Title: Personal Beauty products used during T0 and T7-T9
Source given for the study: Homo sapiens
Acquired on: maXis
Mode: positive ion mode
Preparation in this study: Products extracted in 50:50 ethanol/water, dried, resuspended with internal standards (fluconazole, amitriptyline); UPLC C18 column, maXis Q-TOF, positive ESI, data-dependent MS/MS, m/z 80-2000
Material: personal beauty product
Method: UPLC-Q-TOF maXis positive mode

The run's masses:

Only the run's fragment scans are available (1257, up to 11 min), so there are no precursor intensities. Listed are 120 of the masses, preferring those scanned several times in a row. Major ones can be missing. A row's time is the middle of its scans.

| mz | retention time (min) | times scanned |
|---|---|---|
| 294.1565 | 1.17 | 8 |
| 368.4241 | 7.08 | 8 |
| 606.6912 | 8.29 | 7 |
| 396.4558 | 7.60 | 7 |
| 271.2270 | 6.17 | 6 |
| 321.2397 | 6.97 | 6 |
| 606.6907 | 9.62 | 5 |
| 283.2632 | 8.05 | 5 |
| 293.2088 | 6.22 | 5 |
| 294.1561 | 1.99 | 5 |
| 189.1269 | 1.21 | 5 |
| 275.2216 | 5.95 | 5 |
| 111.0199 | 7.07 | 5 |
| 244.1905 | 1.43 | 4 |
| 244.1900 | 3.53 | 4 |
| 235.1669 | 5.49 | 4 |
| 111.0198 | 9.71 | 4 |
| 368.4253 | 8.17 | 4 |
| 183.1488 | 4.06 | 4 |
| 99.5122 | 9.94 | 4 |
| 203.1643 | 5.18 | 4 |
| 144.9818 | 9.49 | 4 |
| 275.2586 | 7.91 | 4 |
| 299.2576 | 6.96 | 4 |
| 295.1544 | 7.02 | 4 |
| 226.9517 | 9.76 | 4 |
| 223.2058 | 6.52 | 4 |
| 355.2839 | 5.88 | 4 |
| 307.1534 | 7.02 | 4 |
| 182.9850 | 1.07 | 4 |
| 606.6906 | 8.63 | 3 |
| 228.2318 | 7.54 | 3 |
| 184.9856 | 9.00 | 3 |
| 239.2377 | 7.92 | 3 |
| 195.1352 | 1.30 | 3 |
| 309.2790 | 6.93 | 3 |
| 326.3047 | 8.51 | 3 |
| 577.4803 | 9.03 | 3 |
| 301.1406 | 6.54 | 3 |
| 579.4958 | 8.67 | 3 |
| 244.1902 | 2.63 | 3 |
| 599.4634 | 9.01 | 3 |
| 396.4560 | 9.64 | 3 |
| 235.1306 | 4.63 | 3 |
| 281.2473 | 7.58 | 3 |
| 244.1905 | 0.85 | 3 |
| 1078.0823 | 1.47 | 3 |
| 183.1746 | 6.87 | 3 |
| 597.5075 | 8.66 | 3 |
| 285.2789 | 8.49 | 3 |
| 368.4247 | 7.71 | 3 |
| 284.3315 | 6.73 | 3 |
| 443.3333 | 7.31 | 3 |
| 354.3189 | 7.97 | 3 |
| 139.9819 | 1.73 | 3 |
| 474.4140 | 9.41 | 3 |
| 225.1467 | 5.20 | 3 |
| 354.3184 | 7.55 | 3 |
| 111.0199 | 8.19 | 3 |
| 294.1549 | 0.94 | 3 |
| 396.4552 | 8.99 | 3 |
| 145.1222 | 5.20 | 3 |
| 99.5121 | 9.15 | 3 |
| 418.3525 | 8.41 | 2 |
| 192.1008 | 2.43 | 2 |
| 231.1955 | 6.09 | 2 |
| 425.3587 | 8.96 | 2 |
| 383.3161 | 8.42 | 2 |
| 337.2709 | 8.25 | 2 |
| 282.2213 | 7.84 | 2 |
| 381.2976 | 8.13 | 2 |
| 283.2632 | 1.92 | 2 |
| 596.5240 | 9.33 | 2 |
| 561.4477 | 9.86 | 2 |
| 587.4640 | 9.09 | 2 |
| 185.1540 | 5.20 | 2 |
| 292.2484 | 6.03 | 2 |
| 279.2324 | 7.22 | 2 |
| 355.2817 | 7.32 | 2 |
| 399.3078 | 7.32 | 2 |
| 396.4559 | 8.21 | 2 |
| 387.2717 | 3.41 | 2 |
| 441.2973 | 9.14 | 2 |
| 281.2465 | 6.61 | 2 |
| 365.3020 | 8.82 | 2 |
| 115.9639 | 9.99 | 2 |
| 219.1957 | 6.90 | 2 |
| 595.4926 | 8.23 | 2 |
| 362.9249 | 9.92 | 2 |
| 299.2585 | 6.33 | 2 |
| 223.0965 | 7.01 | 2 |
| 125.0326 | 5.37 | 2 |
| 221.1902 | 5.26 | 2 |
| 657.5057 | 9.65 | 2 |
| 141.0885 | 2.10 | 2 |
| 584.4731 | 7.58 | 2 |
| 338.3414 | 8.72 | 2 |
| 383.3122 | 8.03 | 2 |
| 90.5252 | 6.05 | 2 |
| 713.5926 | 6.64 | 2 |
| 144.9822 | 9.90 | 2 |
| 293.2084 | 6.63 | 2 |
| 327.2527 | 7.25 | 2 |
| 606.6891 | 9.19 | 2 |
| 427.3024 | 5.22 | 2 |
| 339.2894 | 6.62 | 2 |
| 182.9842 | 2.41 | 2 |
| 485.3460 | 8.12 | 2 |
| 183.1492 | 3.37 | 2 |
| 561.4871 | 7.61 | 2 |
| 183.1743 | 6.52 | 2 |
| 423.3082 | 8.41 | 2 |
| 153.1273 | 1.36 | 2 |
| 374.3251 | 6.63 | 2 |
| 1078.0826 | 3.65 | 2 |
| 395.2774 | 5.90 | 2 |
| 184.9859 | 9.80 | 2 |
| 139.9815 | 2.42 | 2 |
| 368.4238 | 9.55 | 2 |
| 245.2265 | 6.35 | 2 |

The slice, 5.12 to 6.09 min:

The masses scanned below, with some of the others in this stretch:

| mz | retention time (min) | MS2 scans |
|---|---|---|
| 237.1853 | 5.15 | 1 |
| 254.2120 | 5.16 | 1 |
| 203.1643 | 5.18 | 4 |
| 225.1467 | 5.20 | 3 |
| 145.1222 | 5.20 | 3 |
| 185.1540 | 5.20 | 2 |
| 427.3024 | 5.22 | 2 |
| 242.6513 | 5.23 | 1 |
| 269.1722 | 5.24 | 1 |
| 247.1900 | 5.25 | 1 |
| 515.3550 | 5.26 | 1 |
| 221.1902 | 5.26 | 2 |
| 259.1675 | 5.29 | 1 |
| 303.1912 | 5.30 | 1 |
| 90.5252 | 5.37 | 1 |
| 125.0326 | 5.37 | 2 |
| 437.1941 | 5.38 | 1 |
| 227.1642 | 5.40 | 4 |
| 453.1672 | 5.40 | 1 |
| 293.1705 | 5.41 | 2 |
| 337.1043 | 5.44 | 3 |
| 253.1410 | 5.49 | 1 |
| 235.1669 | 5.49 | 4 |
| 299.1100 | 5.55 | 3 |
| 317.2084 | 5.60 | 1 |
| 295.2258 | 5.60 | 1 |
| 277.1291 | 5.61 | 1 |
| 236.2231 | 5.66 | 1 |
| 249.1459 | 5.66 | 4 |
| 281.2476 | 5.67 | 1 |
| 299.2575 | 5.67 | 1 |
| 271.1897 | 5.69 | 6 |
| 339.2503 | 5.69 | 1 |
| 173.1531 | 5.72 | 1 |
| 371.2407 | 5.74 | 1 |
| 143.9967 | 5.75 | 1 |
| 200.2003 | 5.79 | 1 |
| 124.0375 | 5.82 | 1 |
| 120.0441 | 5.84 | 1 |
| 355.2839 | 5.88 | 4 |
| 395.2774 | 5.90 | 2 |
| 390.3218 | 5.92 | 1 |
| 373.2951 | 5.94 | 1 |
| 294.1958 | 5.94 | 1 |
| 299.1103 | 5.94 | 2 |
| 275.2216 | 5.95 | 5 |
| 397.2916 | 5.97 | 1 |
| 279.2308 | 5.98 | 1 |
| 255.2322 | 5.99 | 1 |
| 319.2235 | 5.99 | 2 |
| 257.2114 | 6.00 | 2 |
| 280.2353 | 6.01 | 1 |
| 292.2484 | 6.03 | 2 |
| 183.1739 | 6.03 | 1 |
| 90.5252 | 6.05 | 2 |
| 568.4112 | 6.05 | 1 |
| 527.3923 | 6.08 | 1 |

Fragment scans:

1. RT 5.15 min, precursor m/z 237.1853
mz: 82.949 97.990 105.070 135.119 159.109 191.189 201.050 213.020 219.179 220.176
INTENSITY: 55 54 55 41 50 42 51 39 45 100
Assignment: Ion formula probably C15H25O2+. This scan alone may not settle the call. Much of the strong signal is not assigned to this ion.

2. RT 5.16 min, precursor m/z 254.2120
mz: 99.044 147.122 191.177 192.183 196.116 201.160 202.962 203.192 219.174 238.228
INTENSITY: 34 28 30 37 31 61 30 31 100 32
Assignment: Ion formula probably C15H28NO2+. Much of the strong signal is not assigned to this ion.

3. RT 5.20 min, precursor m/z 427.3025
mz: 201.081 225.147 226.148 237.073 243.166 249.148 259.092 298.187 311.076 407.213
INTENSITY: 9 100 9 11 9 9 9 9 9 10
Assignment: C22H44NaO6+; most likely C11H22O3 as [2M+Na]+. No structure assigned. Estimated probability 0.92. Likely class: Fatty Acyls. This ion alone may not settle the call.

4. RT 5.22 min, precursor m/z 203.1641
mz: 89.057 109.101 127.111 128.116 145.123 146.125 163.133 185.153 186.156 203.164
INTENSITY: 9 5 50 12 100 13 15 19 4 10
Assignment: Elutes with scan 3, and together they fit one molecule, C11H22O3, as [2M+Na]+ there and [M+H]+ here. That would make the ion C11H23O3+.
Assigned peaks: 109.101: C8H13+; 127.111: C8H15O+ loss of C3H8O2; 145.123: C8H17O2+ loss of C3H6O; 163.133: C8H19O3+ loss of C3H4; 185.153: C11H21O2+ loss of H2O; 203.164: C11H23O3+ (precursor)
Candidates for C11H22O3 [M+H]+, with the chance of each: 2-Hydroxypropyl octanoate, CCCCCCCC(=O)OCC(C)O (0.10); 3-hydroxypropyl octanoate, CCCCCCCC(=O)OCCCO (0.04); none of these (0.86)

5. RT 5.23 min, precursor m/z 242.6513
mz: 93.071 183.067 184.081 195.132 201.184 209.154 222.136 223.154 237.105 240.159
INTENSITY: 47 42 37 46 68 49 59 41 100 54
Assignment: No confident match or formula.

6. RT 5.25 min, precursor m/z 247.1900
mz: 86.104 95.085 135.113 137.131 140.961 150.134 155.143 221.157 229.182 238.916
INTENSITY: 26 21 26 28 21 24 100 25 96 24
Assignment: A weak lead: MG 10:0, C13H26O4, [M+H]+. Much of the strong signal is not assigned to this ion.

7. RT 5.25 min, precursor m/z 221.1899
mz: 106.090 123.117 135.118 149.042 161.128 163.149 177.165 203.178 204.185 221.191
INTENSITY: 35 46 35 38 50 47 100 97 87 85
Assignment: Ion formula C15H25O+; adduct and structure open. Much of the strong signal is not assigned to this ion.

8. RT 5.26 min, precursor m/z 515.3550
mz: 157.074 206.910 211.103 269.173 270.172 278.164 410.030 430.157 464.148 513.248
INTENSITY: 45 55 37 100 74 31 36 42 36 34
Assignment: Comes out with scan 6, and together they fit one molecule, C13H26O4, as [M+H]+ there and [2M+Na]+ here. That would make the ion C26H52NaO8+.

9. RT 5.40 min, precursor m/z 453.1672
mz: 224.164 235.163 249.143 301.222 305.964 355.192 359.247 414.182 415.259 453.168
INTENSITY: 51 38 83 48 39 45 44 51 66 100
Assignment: Ion formula probably C24H30KO6+. This ion alone may not settle the call. Much of the strong signal is not assigned to this ion.

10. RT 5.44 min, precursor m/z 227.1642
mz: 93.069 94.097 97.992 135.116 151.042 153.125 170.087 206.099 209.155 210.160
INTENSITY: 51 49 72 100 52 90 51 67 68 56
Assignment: [M+H]+ of C13H22O3; a weak lead is Methyl dihydrojasmonate, CCCCCC1C(=O)CCC1CC(=O)OC or something close to it. Much of the strong signal is not assigned to this ion.

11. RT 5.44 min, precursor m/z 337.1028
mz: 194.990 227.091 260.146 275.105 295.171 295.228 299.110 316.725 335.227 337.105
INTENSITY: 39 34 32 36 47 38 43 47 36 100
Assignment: Ion formula probably C18H18NaO5+. This ion alone may not settle the call. Much of the strong signal is not assigned to this ion.

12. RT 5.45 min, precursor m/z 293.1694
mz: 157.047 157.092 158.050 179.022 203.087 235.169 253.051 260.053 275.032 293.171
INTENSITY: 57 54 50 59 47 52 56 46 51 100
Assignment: No annotation.

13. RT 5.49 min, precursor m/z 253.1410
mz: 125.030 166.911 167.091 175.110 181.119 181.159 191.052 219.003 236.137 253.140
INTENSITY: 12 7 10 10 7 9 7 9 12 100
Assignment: Ion formula C12H22NaO4+; adduct and structure open. This ion alone may not settle the call.

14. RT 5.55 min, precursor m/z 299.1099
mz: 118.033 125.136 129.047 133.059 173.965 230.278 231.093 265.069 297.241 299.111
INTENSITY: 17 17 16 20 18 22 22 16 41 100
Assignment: Ion formula C12H20NaO7+; adduct and structure open. This ion alone may not settle the call. Much of the strong signal is not assigned to this ion.

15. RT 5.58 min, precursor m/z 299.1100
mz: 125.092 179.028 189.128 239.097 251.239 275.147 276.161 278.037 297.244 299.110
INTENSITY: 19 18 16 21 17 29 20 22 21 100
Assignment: Ion formula C12H20NaO7+; adduct and structure open. This ion alone may not settle the call. Much of the strong signal is not assigned to this ion.

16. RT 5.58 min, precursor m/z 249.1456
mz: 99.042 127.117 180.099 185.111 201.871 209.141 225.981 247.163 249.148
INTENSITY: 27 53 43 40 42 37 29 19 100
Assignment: Ion formula C13H22NaO3+; adduct and structure open. This ion alone may not settle the call. Much of the strong signal is not assigned to this ion.

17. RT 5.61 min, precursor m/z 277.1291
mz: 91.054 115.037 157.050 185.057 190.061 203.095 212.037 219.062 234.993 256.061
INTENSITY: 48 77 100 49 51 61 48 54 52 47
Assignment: [M+H]+ of C12H20O7: Triethyl citrate, CCOC(=O)CC(O)(CC(=O)OCC)C(=O)OCC. Much of the strong signal is not assigned to this ion.

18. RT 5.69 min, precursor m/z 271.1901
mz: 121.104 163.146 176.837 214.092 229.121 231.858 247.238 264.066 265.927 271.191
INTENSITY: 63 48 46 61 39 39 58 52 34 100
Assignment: Ion formula probably C15H27O4+. Much of the strong signal is not assigned to this ion.

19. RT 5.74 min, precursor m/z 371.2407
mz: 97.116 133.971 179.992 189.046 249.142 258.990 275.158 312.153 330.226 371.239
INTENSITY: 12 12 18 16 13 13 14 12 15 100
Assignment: Ion formula C18H36NaO6+; adduct and structure open. This ion alone may not settle the call. Much of the strong signal is not assigned to this ion.

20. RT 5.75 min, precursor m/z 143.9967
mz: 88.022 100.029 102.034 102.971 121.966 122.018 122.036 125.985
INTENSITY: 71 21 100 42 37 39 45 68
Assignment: Losses from the precursor: H2O to 125.985.

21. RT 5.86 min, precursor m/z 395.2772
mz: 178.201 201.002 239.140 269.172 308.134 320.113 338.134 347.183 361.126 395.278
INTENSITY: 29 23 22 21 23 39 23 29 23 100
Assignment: Ion formula probably C21H40NaO5+. This ion alone may not settle the call. Much of the strong signal is not assigned to this ion.

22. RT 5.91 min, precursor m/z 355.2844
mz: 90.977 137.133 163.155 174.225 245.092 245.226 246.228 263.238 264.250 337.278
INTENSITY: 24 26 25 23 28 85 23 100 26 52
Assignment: Small ions: 163.155 C6H19N4O+, 137.133 C10H17+.

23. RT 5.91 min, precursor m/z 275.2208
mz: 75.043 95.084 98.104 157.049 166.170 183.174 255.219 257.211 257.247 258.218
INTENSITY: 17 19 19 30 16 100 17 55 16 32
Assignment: A weak lead: MG 12:0, C15H30O4, [M+H]+.

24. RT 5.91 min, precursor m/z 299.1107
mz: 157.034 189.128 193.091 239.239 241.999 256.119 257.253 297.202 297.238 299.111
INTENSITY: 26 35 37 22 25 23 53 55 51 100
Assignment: Ion formula probably C12H20NaO7+. This ion alone may not settle the call. Much of the strong signal is not assigned to this ion.

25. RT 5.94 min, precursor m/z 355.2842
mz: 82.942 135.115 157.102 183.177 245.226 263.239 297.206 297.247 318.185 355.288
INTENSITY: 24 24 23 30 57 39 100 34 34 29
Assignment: A weak lead: MG 18:2, C21H38O4, [M+H]+. Much of the strong signal is not assigned to this ion.

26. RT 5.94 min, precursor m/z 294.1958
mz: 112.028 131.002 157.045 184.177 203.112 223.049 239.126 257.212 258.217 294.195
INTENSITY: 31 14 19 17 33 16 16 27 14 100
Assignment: No confident match or formula.

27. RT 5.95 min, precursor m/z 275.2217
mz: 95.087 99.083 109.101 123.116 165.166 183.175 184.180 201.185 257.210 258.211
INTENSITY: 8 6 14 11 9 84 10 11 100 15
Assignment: Probably MG 12:0, C15H30O4, as [M+H]+. Estimated probability 0.88.
Assigned peaks: 95.087: C7H11+; 109.101: C8H13+; 123.116: C9H15+; 183.175: C12H23O+ loss of C3H8O3; 201.185: C12H25O2+ loss of C3H6O2; 257.210: C15H29O3+ loss of H2O

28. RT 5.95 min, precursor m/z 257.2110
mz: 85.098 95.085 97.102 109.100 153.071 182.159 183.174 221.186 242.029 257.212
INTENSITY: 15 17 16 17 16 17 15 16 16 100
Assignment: Ion formula probably C15H29O3+. This scan alone may not settle the call.

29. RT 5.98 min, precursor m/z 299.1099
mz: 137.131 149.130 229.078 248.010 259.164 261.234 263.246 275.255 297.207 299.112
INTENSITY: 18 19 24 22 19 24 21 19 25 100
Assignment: Ion formula probably C12H20NaO7+. This ion alone may not settle the call. Much of the strong signal is not assigned to this ion.

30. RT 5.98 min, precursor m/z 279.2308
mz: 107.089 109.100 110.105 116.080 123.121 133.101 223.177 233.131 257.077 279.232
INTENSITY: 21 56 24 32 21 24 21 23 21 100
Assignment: Ion formula probably C18H31O2+. Much of the strong signal is not assigned to this ion.

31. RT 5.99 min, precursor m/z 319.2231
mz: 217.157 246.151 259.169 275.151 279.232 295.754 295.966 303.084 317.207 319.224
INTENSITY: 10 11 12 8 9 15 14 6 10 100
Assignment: Ion formula probably C18H32NaO3+. This ion alone may not settle the call.

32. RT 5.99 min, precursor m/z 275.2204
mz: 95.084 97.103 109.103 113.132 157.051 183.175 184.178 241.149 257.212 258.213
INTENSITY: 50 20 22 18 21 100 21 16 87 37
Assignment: A weak lead: MG 12:0, C15H30O4, [M+H]+. Estimated probability 0.58.
Assigned peaks: 95.084: C7H11+; 97.103: C7H13+ loss of C8H18O4; 113.132: C8H17+ loss of C7H14O4; 183.175: C12H23O+ loss of C3H8O3; 257.212: C15H29O3+ loss of H2O

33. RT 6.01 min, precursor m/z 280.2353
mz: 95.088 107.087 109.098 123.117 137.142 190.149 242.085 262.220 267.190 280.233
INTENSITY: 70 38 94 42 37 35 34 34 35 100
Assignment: Not annotated.

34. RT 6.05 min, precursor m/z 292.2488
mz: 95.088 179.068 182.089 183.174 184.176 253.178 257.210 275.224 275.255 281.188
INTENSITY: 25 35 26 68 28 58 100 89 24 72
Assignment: Elutes with scan 27, and together they fit one molecule, C15H30O4, as [M+H]+ there and [M+NH4]+ here. A weak lead: MG 12:0, C15H30O4, [M+NH4]+. Much of the strong signal is not assigned to this ion.

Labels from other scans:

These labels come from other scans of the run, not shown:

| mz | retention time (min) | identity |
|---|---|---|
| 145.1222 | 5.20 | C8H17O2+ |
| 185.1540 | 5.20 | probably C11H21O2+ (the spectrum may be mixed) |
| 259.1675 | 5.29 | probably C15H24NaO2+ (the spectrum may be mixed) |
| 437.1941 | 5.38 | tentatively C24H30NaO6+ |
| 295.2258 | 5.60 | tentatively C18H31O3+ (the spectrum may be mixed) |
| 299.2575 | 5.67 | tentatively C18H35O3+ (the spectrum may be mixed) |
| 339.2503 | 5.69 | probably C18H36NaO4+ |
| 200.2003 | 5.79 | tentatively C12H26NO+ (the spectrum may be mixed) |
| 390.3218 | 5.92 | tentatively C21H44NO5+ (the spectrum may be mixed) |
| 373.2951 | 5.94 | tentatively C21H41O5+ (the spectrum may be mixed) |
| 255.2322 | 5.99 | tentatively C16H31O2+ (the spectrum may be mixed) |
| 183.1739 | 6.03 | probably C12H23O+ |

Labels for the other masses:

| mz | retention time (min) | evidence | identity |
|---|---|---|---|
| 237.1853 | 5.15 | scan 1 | tentatively C15H25O2+ (the spectrum may be mixed) |
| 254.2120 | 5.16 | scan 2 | tentatively C15H28NO2+ (the spectrum may be mixed) |
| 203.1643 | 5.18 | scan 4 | probably C11H22O3 [M+H]+ |
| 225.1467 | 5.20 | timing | probably [M+Na]+ of the molecule that gives 203.1643 (C11H22O3) |
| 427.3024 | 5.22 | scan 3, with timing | probably [2M+Na]+ of the molecule that gives 203.1643 (C11H22O3) |
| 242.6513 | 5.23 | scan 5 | not assigned |
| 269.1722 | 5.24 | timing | probably [M+Na]+ of the molecule that gives 247.1900 (tentatively MG 10:0) |
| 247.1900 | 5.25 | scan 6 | tentatively MG 10:0, C13H26O4 [M+H]+ (the spectrum may be mixed) |
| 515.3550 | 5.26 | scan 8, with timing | probably [2M+Na]+ of the molecule that gives 247.1900 (tentatively MG 10:0) |
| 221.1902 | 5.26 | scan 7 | probably C15H25O+ (the spectrum may be mixed) |
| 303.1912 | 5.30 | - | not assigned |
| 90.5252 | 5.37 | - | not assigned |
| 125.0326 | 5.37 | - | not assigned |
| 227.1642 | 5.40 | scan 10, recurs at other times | tentatively Methyl dihydrojasmonate or an isomer, C13H22O3 [M+H]+ (the spectrum may be mixed) (perhaps background, or a peak's tail) |
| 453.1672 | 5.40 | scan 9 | tentatively C24H30KO6+ (the spectrum may be mixed) |
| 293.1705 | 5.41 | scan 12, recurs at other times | not assigned (perhaps background, or a peak's tail) |
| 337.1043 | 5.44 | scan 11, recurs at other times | tentatively C18H18NaO5+ (the spectrum may be mixed) (perhaps background, or a peak's tail) |
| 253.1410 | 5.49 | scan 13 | probably C12H22NaO4+ |
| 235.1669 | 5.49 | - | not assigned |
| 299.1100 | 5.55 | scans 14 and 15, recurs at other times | probably C12H20NaO7+ (the spectrum may be mixed) (perhaps background, or a peak's tail) |
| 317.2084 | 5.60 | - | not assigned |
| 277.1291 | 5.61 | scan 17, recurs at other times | likely Triethyl citrate, C12H20O7 [M+H]+ (the spectrum may be mixed), usually a lab contaminant (perhaps background, or a peak's tail) |
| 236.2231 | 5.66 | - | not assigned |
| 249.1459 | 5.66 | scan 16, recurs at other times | probably C13H22NaO3+ (the spectrum may be mixed) (perhaps background, or a peak's tail) |
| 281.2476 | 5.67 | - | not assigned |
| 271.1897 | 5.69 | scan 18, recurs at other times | tentatively C15H27O4+ (the spectrum may be mixed) (perhaps background, or a peak's tail) |
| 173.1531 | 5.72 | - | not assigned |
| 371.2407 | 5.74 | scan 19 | probably C18H36NaO6+ (the spectrum may be mixed) |
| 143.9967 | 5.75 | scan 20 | not assigned |
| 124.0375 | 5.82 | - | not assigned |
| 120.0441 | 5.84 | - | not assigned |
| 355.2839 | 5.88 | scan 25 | tentatively MG 18:2, C21H38O4 [M+H]+ (the spectrum may be mixed) |
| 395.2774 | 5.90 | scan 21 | tentatively C21H40NaO5+ (the spectrum may be mixed) |
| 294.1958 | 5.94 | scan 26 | not assigned |
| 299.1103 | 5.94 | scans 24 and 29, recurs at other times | tentatively C12H20NaO7+ (the spectrum may be mixed) (perhaps background, or a peak's tail) |
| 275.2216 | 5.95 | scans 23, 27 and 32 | likely MG 12:0, C15H30O4 [M+H]+ |
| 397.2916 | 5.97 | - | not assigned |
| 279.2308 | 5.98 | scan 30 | tentatively C18H31O2+ (the spectrum may be mixed) |
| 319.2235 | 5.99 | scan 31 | tentatively C18H32NaO3+ |
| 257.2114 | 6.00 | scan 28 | tentatively C15H29O3+ |
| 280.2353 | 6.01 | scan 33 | not assigned |
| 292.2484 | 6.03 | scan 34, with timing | probably [M+NH4]+ of the molecule that gives 275.2216 (likely MG 12:0) |
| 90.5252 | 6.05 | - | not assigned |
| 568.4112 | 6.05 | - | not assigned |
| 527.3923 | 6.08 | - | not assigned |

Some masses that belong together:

- At 5.18 min, 3 masses probably come from one molecule, C11H22O3: 203.1643 [M+H]+, 225.1467 [M+Na]+ and 427.3024 [2M+Na]+.
- At 5.25 min, 3 masses probably come from one molecule, tentatively MG 10:0 (C13H26O4): 247.1900 [M+H]+, 269.1722 [M+Na]+ and 515.3550 [2M+Na]+.
- At 5.95 min, 2 masses probably come from one molecule, likely MG 12:0 (C15H30O4): 275.2216 [M+H]+ and 292.2484 [M+NH4]+.